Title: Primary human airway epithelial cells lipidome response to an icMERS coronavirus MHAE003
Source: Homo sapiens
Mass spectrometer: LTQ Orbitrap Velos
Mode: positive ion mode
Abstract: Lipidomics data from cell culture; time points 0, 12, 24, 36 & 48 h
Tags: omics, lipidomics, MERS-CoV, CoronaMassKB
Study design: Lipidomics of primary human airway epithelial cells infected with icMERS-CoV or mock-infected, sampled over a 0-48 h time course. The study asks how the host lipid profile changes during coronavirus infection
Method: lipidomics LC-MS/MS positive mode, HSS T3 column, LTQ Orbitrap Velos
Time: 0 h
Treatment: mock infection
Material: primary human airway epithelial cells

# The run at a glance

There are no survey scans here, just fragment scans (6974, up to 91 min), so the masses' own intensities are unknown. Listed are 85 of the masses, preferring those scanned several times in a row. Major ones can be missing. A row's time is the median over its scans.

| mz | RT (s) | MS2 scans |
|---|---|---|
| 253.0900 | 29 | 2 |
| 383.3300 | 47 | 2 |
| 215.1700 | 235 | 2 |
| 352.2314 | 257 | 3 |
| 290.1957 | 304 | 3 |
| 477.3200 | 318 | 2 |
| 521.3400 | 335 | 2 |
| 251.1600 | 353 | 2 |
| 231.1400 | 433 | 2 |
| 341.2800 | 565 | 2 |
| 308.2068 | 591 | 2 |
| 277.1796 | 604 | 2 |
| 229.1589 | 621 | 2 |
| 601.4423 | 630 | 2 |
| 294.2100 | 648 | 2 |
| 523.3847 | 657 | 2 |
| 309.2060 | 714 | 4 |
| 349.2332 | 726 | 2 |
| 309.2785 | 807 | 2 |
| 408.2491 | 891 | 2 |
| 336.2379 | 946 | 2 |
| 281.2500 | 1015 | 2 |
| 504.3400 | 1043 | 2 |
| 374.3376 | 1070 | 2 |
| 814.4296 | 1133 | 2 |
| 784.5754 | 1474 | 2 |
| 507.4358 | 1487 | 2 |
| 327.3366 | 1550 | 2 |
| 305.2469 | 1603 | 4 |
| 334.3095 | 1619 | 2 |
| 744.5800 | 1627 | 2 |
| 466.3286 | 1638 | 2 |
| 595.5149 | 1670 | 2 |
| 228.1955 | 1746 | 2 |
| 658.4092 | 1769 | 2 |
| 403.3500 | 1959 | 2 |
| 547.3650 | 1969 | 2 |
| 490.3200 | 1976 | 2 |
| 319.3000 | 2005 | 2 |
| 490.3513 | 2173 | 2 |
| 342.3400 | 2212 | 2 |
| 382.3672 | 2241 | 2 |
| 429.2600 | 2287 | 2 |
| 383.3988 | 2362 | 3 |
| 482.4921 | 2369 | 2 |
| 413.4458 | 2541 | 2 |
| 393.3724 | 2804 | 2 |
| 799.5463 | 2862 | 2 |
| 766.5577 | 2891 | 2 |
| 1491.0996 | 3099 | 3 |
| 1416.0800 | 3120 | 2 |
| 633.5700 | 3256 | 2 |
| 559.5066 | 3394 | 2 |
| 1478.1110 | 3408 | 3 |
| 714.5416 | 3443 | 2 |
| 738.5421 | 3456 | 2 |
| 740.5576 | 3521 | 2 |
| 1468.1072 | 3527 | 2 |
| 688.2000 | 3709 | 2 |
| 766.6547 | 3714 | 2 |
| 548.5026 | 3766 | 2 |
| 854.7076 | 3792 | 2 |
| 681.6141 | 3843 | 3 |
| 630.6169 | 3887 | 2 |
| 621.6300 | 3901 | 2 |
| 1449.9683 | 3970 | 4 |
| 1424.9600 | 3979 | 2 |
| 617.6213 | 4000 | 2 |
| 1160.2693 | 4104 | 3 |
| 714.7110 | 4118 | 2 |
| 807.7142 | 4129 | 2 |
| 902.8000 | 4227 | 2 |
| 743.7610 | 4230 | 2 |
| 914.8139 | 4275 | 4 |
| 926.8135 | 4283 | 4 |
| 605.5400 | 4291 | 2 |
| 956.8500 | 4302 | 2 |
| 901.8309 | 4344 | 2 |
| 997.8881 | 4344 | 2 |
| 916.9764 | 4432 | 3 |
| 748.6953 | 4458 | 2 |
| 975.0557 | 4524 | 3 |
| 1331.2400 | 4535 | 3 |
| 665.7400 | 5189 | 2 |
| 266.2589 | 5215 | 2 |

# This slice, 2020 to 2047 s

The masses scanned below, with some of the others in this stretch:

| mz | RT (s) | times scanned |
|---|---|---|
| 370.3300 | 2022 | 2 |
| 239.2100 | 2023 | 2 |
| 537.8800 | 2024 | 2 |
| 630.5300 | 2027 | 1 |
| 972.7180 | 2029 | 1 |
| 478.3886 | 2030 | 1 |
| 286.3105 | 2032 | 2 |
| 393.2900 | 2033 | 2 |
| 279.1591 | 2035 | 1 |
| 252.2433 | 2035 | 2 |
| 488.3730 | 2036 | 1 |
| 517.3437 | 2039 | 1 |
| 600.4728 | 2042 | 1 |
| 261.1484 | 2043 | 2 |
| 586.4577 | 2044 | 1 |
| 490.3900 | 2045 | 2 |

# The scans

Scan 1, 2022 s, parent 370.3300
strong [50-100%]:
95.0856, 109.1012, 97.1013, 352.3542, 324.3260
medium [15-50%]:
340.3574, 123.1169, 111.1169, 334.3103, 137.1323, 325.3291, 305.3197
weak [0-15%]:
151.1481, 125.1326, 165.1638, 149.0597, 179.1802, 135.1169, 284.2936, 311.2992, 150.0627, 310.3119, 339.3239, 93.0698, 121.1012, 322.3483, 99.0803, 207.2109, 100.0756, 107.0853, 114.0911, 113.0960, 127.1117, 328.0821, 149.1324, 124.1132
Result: Tentatively Gly-C20:0, CCCCCCCCCCCCCCCCCCCC(=O)NCC(=O)O or a related isomer (C22H43NO3, [M+H]+). Confidence 0.54.
Fragment ions:
- 334.3103 = C22H40NO+
- 324.3260 = C21H42NO+
- 310.3119 = C20H40NO+
- 284.2936 = C18H38NO+
- 179.1802 = C13H23+
- 165.1638 = C12H21+
- 151.1481 = C11H19+
- 137.1323 = C10H17+
- 135.1169 = C10H15+
- 125.1326 = C9H17+
- 123.1169 = C9H15+
- 121.1012 = C9H13+
- 111.1169 = C8H15+
- 109.1012 = C8H13+
- 97.1013 = C7H13+
- 95.0856 = C7H11+
- 93.0698 = C7H9+

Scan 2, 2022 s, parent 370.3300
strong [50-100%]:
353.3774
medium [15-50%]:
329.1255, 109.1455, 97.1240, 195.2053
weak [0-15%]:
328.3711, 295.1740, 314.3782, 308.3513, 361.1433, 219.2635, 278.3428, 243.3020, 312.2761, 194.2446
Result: Ion formula C22H44NO3+; adduct and structure open. A better scan would help confirm this. Much of the strong signal is not assigned to this ion.

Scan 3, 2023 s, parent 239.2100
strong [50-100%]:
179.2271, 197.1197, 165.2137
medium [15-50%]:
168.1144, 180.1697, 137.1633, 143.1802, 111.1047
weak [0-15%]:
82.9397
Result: Ion formula C14H27N2O+; adduct and structure open. A better scan would help confirm this. Much of the strong signal is not assigned to this ion.

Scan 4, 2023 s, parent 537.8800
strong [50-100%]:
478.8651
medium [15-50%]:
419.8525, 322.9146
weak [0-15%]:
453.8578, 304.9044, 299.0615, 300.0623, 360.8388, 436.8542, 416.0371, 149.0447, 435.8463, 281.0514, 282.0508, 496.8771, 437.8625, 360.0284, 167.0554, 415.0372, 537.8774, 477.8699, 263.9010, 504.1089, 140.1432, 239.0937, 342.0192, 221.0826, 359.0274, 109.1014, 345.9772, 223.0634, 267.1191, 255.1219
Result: Reads as inorganic or metal-containing ion. Confidence 0.80.

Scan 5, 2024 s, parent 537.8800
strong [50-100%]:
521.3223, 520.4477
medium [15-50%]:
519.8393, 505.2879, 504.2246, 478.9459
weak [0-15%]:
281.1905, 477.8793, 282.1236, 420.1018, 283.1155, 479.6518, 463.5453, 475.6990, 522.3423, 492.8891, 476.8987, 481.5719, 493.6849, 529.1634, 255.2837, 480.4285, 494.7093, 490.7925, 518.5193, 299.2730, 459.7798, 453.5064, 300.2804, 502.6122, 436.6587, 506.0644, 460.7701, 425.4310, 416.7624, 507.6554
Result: Reads as inorganic or metal-containing ion. A better scan would help confirm this. Confidence 0.78.

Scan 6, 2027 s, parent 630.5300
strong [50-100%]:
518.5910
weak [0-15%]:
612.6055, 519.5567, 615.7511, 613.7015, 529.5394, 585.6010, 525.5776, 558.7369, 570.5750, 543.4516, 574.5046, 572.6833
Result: Reads as inorganic or metal-containing ion. A better scan would help confirm this. Confidence 0.71.

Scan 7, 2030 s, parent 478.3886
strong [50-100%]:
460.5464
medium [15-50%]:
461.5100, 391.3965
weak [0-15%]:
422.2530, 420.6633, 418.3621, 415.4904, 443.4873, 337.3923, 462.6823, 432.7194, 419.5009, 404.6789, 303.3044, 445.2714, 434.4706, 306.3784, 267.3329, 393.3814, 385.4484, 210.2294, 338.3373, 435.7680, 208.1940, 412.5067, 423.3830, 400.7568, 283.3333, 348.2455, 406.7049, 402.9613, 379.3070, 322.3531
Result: Tentative composition C29H52NO4+. A better scan would help confirm this.

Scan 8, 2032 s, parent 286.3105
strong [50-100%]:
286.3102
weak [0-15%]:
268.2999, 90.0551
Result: Tentative composition C18H40NO+. A better scan would help confirm this. Confidence 0.66.
Fragment ions:
- 286.3102 = precursor
- 268.2999 = C18H38N+

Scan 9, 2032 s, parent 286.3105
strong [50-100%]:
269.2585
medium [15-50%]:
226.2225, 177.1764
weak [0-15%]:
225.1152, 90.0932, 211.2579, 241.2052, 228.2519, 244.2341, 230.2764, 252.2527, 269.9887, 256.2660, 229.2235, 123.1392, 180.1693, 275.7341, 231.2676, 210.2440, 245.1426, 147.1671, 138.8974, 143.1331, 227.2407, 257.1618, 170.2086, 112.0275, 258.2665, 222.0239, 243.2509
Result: Tentative composition C18H40NO+. A better scan would help confirm this. Much of the strong signal is not assigned to this ion.

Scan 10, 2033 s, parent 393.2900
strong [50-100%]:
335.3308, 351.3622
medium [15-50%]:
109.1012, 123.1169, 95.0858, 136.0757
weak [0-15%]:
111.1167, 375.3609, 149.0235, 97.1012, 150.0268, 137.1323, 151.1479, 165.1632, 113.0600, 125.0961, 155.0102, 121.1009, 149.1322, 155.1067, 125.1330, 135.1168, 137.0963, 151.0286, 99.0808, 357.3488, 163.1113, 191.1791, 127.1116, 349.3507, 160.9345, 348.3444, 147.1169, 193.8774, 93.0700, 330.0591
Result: Fragments with one fitting formula: 165.1632 C12H21+, 151.1479 C11H19+, 149.1322 C11H17+, 137.1323 C10H17+, 135.1168 C10H15+, 125.1330 C9H17+, 123.1169 C9H15+, 121.1009 C9H13+, 113.0600 C6H9O2+, 111.1167 C8H15+, 109.1012 C8H13+, 97.1012 C7H13+, 95.0858 C7H11+. No formula scored well. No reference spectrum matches.

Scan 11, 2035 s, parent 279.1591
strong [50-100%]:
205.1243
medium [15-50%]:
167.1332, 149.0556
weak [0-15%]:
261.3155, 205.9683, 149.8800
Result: Tentative composition C16H23O4+.

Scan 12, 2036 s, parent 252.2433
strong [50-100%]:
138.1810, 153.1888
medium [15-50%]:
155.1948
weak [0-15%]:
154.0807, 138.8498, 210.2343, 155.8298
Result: Ion formula C15H30N3+; adduct and structure open. A better scan would help confirm this. Much of the strong signal is not assigned to this ion.

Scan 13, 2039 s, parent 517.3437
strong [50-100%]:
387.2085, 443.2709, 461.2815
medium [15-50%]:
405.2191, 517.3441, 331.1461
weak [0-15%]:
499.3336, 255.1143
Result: Mass differences fit C4H8 to 461.2815. Formula candidates: C31H50O4P+, score 0.28; C30H49N2O3S+, score 0.22. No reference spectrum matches.

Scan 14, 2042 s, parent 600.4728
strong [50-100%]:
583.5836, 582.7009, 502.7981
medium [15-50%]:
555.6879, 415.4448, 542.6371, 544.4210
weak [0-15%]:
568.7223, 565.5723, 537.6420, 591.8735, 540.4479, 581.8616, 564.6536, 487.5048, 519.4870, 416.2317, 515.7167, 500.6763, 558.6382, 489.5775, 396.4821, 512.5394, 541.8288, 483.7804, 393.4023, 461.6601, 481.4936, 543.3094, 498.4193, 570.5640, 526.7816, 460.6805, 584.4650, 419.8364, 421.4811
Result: Tentative composition C34H67NO5P+. A better scan would help confirm this. Much of the strong signal is not assigned to this ion.

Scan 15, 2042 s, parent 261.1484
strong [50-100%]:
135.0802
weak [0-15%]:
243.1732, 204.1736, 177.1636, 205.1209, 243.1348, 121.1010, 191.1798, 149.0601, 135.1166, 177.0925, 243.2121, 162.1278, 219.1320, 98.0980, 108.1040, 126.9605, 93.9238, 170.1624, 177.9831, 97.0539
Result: Ion formula C16H21O3+; adduct and structure open. A better scan would help confirm this. Confidence 0.96.
Fragment ions:
- 177.1636 = C13H21+
- 149.0601 = C9H9O2+
- 135.1166 = C10H15+
- 135.0802 = C9H11O+
- 121.1010 = C9H13+

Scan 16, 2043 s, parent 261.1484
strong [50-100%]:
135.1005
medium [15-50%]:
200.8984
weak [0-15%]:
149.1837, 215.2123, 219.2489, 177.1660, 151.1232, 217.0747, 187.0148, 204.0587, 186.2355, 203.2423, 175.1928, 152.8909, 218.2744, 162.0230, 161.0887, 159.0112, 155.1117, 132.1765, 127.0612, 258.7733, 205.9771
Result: Ion formula C16H21O3+; adduct and structure open. A better scan would help confirm this.

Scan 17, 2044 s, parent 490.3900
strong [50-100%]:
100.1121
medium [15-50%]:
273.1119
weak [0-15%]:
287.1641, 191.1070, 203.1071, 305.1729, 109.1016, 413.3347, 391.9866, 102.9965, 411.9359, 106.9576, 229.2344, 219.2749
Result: Fragments with one fitting formula: 109.1016 C8H13+, 100.1121 C6H14N+. Formula candidates: C30H52NO4+, score 0.32. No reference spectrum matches.

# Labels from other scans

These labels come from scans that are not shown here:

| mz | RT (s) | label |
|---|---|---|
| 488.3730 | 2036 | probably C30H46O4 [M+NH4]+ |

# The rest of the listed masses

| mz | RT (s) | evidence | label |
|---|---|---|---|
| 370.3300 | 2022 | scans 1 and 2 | tentatively Gly-C20:0 or an isomer, C22H43NO3 [M+H]+ |
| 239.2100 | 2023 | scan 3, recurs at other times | probably C14H27N2O+ (the spectrum may be mixed) (perhaps background, or a peak's tail) |
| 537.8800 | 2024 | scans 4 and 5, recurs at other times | probably an inorganic or metal-containing ion (perhaps background, or a peak's tail) |
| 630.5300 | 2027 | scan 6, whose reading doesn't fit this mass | no label |
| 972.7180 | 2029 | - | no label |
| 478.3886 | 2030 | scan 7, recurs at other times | tentatively C29H52NO4+ (perhaps background, or a peak's tail) |
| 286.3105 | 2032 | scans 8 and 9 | tentatively C18H40NO+ |
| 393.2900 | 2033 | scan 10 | no label |
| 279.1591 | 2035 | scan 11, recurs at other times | tentatively C16H23O4+ (perhaps background, or a peak's tail) |
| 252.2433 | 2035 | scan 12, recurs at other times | probably C15H30N3+ (the spectrum may be mixed) (perhaps background, or a peak's tail) |
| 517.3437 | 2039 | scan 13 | no label |
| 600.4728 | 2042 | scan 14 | tentatively C34H67NO5P+ (the spectrum may be mixed) |
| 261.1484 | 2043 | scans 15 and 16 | probably C16H21O3+ |
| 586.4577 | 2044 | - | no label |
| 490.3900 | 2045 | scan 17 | no label |